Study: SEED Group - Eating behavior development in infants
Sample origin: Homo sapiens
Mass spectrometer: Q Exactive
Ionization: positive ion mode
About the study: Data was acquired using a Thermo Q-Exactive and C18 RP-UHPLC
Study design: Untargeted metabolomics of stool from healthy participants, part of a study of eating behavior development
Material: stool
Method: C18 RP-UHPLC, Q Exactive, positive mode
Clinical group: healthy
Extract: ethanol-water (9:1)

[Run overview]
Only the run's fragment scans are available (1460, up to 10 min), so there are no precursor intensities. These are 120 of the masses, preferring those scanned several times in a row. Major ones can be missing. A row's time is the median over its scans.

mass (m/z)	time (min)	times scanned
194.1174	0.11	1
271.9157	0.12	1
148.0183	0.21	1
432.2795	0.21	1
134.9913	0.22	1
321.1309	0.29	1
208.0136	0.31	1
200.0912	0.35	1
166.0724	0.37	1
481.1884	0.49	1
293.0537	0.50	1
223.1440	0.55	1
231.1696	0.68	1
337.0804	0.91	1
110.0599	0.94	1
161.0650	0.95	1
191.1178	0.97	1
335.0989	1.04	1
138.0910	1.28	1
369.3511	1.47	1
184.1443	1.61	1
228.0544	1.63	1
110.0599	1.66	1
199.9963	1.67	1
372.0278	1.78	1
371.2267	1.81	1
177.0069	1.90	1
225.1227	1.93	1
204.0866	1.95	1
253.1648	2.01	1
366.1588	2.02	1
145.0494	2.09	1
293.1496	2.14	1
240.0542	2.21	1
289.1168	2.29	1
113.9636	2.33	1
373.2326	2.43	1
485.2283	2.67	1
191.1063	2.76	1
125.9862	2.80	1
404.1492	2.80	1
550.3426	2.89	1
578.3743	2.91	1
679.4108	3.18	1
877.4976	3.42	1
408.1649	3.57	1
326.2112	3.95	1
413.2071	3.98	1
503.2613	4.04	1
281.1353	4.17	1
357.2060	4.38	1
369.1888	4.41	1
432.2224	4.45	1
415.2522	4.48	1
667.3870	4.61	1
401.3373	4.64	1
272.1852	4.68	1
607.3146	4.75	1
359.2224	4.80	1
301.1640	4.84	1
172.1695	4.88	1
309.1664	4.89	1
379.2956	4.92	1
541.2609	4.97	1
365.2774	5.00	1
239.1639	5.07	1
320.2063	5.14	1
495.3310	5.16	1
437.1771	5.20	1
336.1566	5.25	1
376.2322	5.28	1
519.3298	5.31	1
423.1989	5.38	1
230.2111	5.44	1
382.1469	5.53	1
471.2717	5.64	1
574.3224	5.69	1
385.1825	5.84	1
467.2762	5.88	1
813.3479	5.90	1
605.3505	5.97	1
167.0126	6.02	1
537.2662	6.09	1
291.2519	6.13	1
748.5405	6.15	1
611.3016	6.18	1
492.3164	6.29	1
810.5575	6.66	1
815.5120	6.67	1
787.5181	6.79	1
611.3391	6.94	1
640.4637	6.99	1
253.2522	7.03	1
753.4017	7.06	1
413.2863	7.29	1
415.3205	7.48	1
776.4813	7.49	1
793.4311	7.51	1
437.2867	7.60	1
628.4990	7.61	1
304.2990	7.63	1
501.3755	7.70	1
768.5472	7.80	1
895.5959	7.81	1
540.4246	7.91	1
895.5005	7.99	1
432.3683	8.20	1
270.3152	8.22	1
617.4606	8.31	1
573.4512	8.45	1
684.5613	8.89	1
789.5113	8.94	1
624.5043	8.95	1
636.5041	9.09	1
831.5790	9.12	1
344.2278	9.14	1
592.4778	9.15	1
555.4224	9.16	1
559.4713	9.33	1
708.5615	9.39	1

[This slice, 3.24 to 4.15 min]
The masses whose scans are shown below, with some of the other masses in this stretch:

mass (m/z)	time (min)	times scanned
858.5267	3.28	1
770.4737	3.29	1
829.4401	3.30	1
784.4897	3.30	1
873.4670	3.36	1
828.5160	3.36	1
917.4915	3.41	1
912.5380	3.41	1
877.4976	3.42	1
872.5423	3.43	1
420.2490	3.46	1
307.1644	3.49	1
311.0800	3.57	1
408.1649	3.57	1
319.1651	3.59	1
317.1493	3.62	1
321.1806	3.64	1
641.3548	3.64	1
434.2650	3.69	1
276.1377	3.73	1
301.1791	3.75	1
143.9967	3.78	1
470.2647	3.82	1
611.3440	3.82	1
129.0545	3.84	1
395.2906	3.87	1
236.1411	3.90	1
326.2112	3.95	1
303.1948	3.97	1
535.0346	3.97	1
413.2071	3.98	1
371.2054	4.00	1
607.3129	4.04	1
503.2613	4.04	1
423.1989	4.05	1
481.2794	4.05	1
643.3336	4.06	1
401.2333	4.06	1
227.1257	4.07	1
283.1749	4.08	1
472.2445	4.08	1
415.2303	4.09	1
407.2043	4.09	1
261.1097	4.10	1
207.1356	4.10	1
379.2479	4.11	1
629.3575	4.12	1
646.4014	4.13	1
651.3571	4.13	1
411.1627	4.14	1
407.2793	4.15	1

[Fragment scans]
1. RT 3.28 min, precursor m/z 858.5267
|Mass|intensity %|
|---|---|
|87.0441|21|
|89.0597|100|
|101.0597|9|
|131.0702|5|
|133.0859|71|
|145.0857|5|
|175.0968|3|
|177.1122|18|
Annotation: Best ion formula, uncertain: C37H80NO20+.
Peaks: 177.1122 C8H17O4+ | 145.0857 C7H13O3+ | 131.0702 C6H11O3+ | 101.0597 C5H9O2+ | 89.0597 C4H9O2+ | 87.0441 C4H7O2+

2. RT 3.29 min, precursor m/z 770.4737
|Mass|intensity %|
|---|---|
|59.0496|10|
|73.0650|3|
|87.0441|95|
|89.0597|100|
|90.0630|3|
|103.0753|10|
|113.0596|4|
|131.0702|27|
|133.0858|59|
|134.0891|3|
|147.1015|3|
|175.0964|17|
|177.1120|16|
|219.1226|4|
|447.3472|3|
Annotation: Best ion formula, uncertain: C33H72NO18+.
Peaks: 219.1226 C10H19O5+ | 177.1120 C8H17O4+ | 175.0964 C8H15O4+ | 131.0702 C6H11O3+ | 113.0596 C6H9O2+ | 103.0753 C5H11O2+ | 89.0597 C4H9O2+ | 87.0441 C4H7O2+ | 59.0496 C3H7O+

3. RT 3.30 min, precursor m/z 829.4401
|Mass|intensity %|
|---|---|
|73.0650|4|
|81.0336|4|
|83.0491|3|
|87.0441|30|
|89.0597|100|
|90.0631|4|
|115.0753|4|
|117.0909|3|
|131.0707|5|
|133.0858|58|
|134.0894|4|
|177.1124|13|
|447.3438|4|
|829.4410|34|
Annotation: By mass alone: 89.0597 C4H9O2+, 87.0441 C4H7O2+. Often a marker: 89.0597 (polyethylene glycol unit); isomers are possible.

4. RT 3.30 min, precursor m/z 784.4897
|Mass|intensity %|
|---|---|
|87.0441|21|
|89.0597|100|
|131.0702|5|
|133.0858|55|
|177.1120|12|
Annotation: Likely HO-PEG17-OH, OCCOCCOCCOCCOCCOCCOCCOCCOCCOCCOCCOCCOCCOCCOCCOCCOCCO (C34H70O18, [M+NH4]+).
Peaks: 177.1120 C8H17O4+ | 131.0702 C6H11O3+ | 89.0597 C4H9O2+ | 87.0441 C4H7O2+
Ranked candidates for C34H70O18 [M+NH4]+: 87% HO-PEG17-OH, OCCOCCOCCOCCOCCOCCOCCOCCOCCOCCOCCOCCOCCOCCOCCOCCOCCO | 13% something else

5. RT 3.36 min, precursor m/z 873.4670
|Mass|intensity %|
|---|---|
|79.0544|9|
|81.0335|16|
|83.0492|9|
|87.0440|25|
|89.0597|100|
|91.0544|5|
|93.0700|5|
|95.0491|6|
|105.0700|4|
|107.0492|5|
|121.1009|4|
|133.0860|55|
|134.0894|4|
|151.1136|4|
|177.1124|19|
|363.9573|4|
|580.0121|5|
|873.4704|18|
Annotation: By mass alone: 95.0491 C6H7O+, 93.0700 C7H9+, 89.0597 C4H9O2+, 87.0440 C4H7O2+, 83.0492 C5H7O+, 81.0335 C5H5O+, 79.0544 C6H7+. Often a marker: 89.0597 (polyethylene glycol unit); isomers are possible.

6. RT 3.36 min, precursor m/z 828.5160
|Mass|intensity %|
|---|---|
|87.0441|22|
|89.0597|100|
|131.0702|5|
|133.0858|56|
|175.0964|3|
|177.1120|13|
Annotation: Likely OCCOCCOCCOCCOCCOCCOCCOCCOCCOCCOCCOCCOCCOCCOCCOCCOCCOCCO (C36H74O19, [M+NH4]+).
Peaks: 177.1120 C8H17O4+ | 131.0702 C6H11O3+ | 89.0597 C4H9O2+ | 87.0441 C4H7O2+
Ranked candidates for C36H74O19 [M+NH4]+: 70% OCCOCCOCCOCCOCCOCCOCCOCCOCCOCCOCCOCCOCCOCCOCCOCCOCCOCCO | 30% something else

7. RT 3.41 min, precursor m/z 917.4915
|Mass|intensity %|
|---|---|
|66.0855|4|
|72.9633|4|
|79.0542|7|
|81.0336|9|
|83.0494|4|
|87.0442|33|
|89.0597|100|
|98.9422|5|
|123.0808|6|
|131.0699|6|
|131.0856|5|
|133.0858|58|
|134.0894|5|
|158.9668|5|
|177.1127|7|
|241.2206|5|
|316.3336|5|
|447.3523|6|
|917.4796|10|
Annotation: By mass alone: 123.0808 C8H11O+, 89.0597 C4H9O2+, 87.0442 C4H7O2+, 81.0336 C5H5O+, 79.0542 C6H7+. Often a marker: 89.0597 (polyethylene glycol unit); isomers are possible.

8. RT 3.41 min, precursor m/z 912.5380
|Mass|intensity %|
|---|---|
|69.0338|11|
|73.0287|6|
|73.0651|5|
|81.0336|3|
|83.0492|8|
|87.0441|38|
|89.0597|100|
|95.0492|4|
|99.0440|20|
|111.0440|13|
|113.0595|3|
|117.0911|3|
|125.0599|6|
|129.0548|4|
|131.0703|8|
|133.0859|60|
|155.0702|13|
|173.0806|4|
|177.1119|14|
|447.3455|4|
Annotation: By mass alone: 155.0702 C8H11O3+, 131.0703 C6H11O3+, 125.0599 C7H9O2+, 111.0440 C6H7O2+, 99.0440 C5H7O2+, 89.0597 C4H9O2+, 87.0441 C4H7O2+, 83.0492 C5H7O+, 73.0287 C3H5O2+, 69.0338 C4H5O+. Often a marker: 89.0597 (polyethylene glycol unit); isomers are possible.

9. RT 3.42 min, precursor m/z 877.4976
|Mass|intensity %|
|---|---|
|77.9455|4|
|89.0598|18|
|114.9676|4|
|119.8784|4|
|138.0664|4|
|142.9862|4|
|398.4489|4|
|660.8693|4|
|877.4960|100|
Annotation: Best ion formula, uncertain: C38H78NaO20+. Another ion of the same compound would help confirm this.

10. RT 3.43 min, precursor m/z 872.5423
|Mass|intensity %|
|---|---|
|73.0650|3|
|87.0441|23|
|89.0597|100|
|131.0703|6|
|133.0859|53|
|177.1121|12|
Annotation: Likely OCCOCCOCCOCCOCCOCCOCCOCCOCCOCCOCCOCCOCCOCCOCCOCCOCCOCCOCCO (C38H78O20, [M+NH4]+).
Peaks: 177.1121 C8H17O4+ | 131.0703 C6H11O3+ | 89.0597 C4H9O2+ | 87.0441 C4H7O2+
Ranked candidates for C38H78O20 [M+NH4]+: 73% OCCOCCOCCOCCOCCOCCOCCOCCOCCOCCOCCOCCOCCOCCOCCOCCOCCOCCOCCO | 27% something else

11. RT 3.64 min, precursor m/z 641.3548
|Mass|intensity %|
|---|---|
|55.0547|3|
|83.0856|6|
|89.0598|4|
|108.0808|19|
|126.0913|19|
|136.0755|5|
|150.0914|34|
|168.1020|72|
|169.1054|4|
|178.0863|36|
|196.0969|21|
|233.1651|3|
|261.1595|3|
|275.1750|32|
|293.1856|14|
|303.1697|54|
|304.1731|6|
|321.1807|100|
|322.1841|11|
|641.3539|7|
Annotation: Best ion formula, uncertain: C34H49N4O8+. Another ion of the same compound would help confirm this.
Peaks: 641.3539 C34H49N4O8+ (precursor) | 321.1807 C17H25N2O4+ | 303.1697 C17H23N2O3+ | 293.1856 C16H25N2O3+ | 275.1750 C16H23N2O2+ | 196.0969 C10H14NO3+ | 178.0863 C10H12NO2+ | 168.1020 C9H14NO2+ | 150.0914 C9H12NO+ | 136.0755 C8H10NO+ | 126.0913 C7H12NO+ | 108.0808 C7H10N+ | 83.0856 C6H11+

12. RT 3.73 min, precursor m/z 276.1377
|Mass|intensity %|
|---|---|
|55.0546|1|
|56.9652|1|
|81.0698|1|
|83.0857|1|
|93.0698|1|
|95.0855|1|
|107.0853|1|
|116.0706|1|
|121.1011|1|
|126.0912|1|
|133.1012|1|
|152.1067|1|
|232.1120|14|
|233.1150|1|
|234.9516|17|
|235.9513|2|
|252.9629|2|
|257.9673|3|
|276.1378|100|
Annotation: Best ion formula, uncertain: C19H18NO+.

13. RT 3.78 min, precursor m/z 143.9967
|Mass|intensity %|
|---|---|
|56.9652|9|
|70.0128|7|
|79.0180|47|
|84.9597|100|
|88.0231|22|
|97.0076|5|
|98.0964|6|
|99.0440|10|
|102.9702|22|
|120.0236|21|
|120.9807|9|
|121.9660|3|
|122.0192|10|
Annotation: Reads as inorganic or metal-containing ion. A better scan would help confirm this.

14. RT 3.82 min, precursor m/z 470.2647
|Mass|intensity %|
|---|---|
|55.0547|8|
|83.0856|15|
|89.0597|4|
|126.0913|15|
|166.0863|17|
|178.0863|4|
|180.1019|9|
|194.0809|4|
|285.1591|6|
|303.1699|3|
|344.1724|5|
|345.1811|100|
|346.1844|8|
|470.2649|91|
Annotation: Best ion formula, uncertain: C26H36N3O5+. Possibly formed in the source.
Peaks: 470.2649 C26H36N3O5+ (precursor) | 345.1811 C19H25N2O4+ | 285.1591 C17H21N2O2+ | 180.1019 C10H14NO2+ | 166.0863 C9H12NO2+ | 126.0913 C7H12NO+ | 83.0856 C6H11+ | 55.0547 C4H7+

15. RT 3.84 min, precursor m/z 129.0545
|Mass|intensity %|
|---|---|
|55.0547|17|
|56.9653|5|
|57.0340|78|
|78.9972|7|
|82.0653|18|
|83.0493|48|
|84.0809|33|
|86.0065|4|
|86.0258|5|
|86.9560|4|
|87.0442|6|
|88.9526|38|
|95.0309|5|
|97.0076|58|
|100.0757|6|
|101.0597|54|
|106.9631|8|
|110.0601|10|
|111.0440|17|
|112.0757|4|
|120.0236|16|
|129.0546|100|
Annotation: Mass differences fit H2O to 111.0440, CO to 101.0597, CH2O2 to 83.0493, C2H2O3 to 55.0547. By mass alone: 111.0440 C6H7O2+, 101.0597 C5H9O2+, 87.0442 C4H7O2+, 83.0493 C5H7O+, 57.0340 C3H5O+, 55.0547 C4H7+.

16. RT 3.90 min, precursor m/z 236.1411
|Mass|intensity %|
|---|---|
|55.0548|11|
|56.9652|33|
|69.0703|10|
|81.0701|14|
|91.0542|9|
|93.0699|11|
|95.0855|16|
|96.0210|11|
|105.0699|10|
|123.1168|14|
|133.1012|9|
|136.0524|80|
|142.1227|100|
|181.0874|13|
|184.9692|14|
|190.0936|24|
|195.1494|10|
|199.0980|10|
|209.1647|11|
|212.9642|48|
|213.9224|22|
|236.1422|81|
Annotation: Best ion formula, uncertain: C11H23ClNO2+. A better scan would help confirm this.
Peaks: 236.1422 C11H23ClNO2+ (precursor) | 142.1227 C8H16NO+ | 136.0524 C5H11ClNO+ | 123.1168 C9H15+ | 105.0699 C8H9+ | 96.0210 C2H7ClNO+ | 95.0855 C7H11+ | 93.0699 C7H9+ | 91.0542 C7H7+ | 81.0701 C6H9+ | 69.0703 C5H9+ | 55.0548 C4H7+
Ranked candidates for C11H22ClNO2 [M+H]+: 12% CC1(C)CC(O)CC(C)(C)N1OCCCl (in silico) | 88% something else

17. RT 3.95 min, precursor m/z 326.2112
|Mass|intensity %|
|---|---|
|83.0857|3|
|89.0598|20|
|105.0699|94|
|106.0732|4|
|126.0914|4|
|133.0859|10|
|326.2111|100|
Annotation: Best ion formula, uncertain: C21H28NO2+.
Peaks: 326.2111 C21H28NO2+ (precursor) | 105.0699 C8H9+

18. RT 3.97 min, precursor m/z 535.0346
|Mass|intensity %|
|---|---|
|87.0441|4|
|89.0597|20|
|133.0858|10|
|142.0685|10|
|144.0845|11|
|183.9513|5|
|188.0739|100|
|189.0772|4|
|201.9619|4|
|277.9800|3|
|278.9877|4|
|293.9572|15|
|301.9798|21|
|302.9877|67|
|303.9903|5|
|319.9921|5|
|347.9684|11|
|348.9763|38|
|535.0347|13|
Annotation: By mass alone: 89.0597 C4H9O2+. Often a marker: 89.0597 (polyethylene glycol unit); isomers are possible.

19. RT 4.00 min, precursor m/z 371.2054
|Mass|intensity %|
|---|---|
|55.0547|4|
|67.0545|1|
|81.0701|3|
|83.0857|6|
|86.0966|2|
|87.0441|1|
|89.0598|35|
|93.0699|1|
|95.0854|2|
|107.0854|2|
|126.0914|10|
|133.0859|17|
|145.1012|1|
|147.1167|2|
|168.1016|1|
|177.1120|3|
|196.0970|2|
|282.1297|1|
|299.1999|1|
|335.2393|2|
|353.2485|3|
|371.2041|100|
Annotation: By mass alone: 126.0914 C7H12NO+, 95.0854 C7H11+, 89.0598 C4H9O2+, 86.0966 C5H12N+, 83.0857 C6H11+, 81.0701 C6H9+, 55.0547 C4H7+. Often a marker: 89.0598 (polyethylene glycol unit); isomers are possible.

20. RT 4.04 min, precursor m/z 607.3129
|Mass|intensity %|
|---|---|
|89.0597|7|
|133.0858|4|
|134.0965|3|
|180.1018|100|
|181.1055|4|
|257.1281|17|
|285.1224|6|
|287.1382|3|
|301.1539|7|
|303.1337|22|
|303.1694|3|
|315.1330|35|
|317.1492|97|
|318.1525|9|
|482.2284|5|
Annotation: Likely formula C33H42N4O7 ([M+H]+, ion C33H43N4O7+). Likely class: Tetrapyrroles and derivatives. A better scan would help confirm this.
Peaks: 482.2284 C26H32N3O6+ | 317.1492 C17H21N2O4+ | 315.1330 C17H19N2O4+ | 303.1337 C16H19N2O4+ | 301.1539 C17H21N2O3+ | 285.1224 C16H17N2O3+ | 257.1281 C15H17N2O2+ | 180.1018 C10H14NO2+
Ranked candidates for C33H42N4O7 [M+H]+: 6% C=CC1=C(C)C(Cc2[nH]c(Cc3[nH]c(C=C4NC(=O)C(C)C4CC)c(C)c3CCC(=O)O)c(CC(O)C(=O)O)c2C)NC1=O | 3% C=CC1=C(C)C(Cc2[nH]c(Cc3[nH]c(C=C4NC(=O)C(C)C4CCO)c(C)c3CCC(=O)O)c(CCC(=O)O)c2C)NC1=O | 3% C=CC1=C(C)C(Cc2[nH]c(Cc3[nH]c(C=C4NC(=O)C(C)C4C(C)O)c(C)c3CCC(=O)O)c(CCC(=O)O)c2C)NC1=O | 3% CC=C1C(=O)NC(Cc2[nH]c(Cc3[nH]c(C=C4NC(=O)C(C)C4CC)c(C)c3CCC(=O)O)c(CCC(=O)O)c2C)C1=CO | 85% something else

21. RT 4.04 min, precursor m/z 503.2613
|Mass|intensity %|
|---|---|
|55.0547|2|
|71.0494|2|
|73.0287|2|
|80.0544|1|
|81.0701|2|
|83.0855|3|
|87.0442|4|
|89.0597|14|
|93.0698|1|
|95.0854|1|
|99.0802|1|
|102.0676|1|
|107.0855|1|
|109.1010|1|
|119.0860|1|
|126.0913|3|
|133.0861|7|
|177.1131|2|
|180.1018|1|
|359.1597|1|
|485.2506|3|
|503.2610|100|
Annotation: Best ion formula, uncertain: C26H40NaO8+.
Peaks: 503.2610 C26H40NaO8+ (precursor) | 485.2506 C26H38NaO7+ | 119.0860 C9H11+ | 109.1010 C8H13+ | 107.0855 C8H11+ | 99.0802 C6H11O+ | 95.0854 C7H11+ | 93.0698 C7H9+ | 89.0597 C4H9O2+ | 87.0442 C4H7O2+ | 83.0855 C6H11+ | 81.0701 C6H9+ | 73.0287 C3H5O2+ | 71.0494 C4H7O+ | 55.0547 C4H7+

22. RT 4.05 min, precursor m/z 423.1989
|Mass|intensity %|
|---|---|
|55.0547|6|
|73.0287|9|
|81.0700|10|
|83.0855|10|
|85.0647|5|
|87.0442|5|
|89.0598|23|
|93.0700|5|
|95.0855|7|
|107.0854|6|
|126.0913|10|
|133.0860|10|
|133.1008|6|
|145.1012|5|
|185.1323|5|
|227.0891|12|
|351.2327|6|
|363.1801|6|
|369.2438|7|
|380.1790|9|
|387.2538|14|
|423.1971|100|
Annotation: Best ion formula, uncertain: C20H32NaO8+.
Peaks: 423.1971 C20H32NaO8+ (precursor) | 380.1790 C18H29NaO7+• | 363.1801 C20H27O6+ | 227.0891 C9H16NaO5+ | 185.1323 C14H17+ | 145.1012 C11H13+ | 107.0854 C8H11+ | 95.0855 C7H11+ | 93.0700 C7H9+ | 89.0598 C4H9O2+ | 87.0442 C4H7O2+ | 85.0647 C5H9O+ | 83.0855 C6H11+ | 81.0700 C6H9+ | 73.0287 C3H5O2+ | 55.0547 C4H7+

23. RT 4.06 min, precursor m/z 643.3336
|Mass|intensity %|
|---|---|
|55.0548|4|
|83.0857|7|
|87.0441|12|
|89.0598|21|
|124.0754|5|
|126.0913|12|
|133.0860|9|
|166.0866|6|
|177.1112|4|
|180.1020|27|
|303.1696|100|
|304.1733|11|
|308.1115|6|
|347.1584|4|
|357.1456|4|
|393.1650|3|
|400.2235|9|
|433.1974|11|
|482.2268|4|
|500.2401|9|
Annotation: Likely formula C33H46N4O9 ([M+H]+, ion C33H47N4O9+).
Peaks: 500.2401 C26H34N3O7+ | 433.1974 C22H29N2O7+ | 400.2235 C22H30N3O4+ | 347.1584 C18H23N2O5+ | 303.1696 C17H23N2O3+ | 180.1020 C10H14NO2+ | 166.0866 C9H12NO2+ | 126.0913 C7H12NO+ | 124.0754 C7H10NO+ | 87.0441 C4H7O2+ | 83.0857 C6H11+ | 55.0548 C4H7+

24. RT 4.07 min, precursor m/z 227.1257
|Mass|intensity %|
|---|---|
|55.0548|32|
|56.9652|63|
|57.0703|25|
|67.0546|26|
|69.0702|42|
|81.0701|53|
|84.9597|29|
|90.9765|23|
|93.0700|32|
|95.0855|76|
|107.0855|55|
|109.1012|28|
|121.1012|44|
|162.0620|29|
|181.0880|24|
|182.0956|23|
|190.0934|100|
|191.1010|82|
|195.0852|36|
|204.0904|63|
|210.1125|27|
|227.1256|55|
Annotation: By mass alone: 69.0702 C5H9+, 57.0703 C4H9+, 55.0548 C4H7+.

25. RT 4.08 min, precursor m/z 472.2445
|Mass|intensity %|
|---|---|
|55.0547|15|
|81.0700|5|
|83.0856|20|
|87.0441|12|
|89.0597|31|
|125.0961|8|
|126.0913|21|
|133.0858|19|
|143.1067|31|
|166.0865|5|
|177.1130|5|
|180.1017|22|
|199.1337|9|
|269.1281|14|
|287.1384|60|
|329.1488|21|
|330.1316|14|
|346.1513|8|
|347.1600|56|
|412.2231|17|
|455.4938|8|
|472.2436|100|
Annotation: Likely formula C25H33N3O6 ([M+H]+, ion C25H34N3O6+). A better scan would help confirm this.
Peaks: 472.2436 C25H34N3O6+ (precursor) | 412.2231 C23H30N3O4+ | 347.1600 C18H23N2O5+ | 346.1513 C18H22N2O5+• | 329.1488 C18H21N2O4+ | 287.1384 C16H19N2O3+ | 269.1281 C16H17N2O2+ | 199.1337 C11H19O3+ | 180.1017 C10H14NO2+ | 166.0865 C9H12NO2+ | 143.1067 C8H15O2+ | 126.0913 C7H12NO+ | 125.0961 C8H13O+ | 87.0441 C4H7O2+ | 83.0856 C6H11+ | 81.0700 C6H9+ | 55.0547 C4H7+

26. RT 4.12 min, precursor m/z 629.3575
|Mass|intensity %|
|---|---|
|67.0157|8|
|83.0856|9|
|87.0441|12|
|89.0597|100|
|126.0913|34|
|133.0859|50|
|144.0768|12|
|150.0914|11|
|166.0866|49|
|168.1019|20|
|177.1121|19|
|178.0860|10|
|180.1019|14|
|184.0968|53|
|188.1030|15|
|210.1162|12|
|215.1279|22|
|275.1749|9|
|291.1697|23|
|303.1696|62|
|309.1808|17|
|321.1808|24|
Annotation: Best ion formula, uncertain: C33H49N4O8+.
Peaks: 321.1808 C17H25N2O4+ | 309.1808 C16H25N2O4+ | 303.1696 C17H23N2O3+ | 291.1697 C16H23N2O3+ | 275.1749 C16H23N2O2+ | 215.1279 C11H19O4+ | 210.1162 C14H14N2+• | 188.1030 C7H14N3O3+ | 184.0968 C9H14NO3+ | 180.1019 C10H14NO2+ | 178.0860 C10H12NO2+ | 168.1019 C9H14NO2+ | 166.0866 C9H12NO2+ | 150.0914 C9H12NO+ | 144.0768 C5H10N3O2+ | 126.0913 C7H12NO+ | 87.0441 C4H7O2+ | 83.0856 C6H11+

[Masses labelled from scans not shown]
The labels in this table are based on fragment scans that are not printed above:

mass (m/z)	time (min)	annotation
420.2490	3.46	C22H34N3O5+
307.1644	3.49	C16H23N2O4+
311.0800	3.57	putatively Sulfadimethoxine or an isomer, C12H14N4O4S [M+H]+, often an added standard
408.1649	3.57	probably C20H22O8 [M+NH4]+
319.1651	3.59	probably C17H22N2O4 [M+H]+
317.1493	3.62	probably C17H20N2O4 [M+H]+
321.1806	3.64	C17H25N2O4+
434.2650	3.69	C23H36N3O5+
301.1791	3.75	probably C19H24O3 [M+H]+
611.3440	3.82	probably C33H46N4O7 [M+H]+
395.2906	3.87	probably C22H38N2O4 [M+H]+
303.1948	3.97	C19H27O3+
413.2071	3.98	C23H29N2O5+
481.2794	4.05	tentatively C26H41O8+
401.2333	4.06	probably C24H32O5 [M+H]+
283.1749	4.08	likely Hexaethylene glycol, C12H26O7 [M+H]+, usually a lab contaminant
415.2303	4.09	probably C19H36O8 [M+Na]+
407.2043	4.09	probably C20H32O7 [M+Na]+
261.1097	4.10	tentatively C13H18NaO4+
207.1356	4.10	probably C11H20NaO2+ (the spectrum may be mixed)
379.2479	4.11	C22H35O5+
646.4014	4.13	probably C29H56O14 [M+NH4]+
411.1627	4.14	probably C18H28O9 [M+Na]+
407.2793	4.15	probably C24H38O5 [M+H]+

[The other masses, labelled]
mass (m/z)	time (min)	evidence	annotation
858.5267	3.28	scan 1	tentatively C37H80NO20+
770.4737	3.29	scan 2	tentatively C33H72NO18+, in a PEG-type series, so probably a contaminant
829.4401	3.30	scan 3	unlabelled
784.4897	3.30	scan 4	likely HO-PEG17-OH, C34H70O18 [M+NH4]+, usually a lab contaminant
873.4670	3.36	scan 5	unlabelled
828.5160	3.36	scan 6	likely OCCOCCOCCOCCOCCOCCOCCOCCOCCOCCOCCOCCOCCOCCOCCOCCOCCOCCO, C36H74O19 [M+NH4]+, usually a lab contaminant
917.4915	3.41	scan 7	unlabelled
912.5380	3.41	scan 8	unlabelled
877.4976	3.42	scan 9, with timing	probably [M+Na]+ of the molecule that gives 872.5423 (C38H78O20), usually a lab contaminant
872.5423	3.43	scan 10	likely OCCOCCOCCOCCOCCOCCOCCOCCOCCOCCOCCOCCOCCOCCOCCOCCOCCOCCOCCO, C38H78O20 [M+NH4]+, usually a lab contaminant
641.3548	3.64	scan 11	tentatively C34H49N4O8+
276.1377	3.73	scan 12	tentatively C19H18NO+
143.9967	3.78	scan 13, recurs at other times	probably an inorganic or metal-containing ion (perhaps background, or a peak's tail)
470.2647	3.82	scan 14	tentatively C26H36N3O5+
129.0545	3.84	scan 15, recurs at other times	unlabelled (perhaps background, or a peak's tail)
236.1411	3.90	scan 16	tentatively C11H23ClNO2+
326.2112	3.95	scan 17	tentatively C21H28NO2+
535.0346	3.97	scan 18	unlabelled
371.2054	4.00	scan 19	unlabelled
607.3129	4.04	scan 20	probably C33H42N4O7 [M+H]+
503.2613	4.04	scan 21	tentatively C26H40NaO8+
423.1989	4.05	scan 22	tentatively C20H32NaO8+
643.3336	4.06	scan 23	probably C33H46N4O9 [M+H]+
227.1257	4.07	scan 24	unlabelled
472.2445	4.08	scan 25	probably C25H33N3O6 [M+H]+
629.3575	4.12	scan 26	tentatively C33H49N4O8+
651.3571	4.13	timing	probably [M+Na]+ of the molecule that gives 646.4014 (C29H56O14)

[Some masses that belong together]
- At 3.43 min, 2 masses probably come from one molecule, likely OCCOCCOCCOCCOCCOCCOCCOCCOCCOCCOCCOCCOCCOCCOCCOCCOCCOCCOCCO (C38H78O20), usually a lab contaminant: 872.5423 [M+NH4]+ and 877.4976 [M+Na]+.
- At 4.13 min, 2 masses probably come from one molecule, C29H56O14: 646.4014 [M+NH4]+ and 651.3571 [M+Na]+.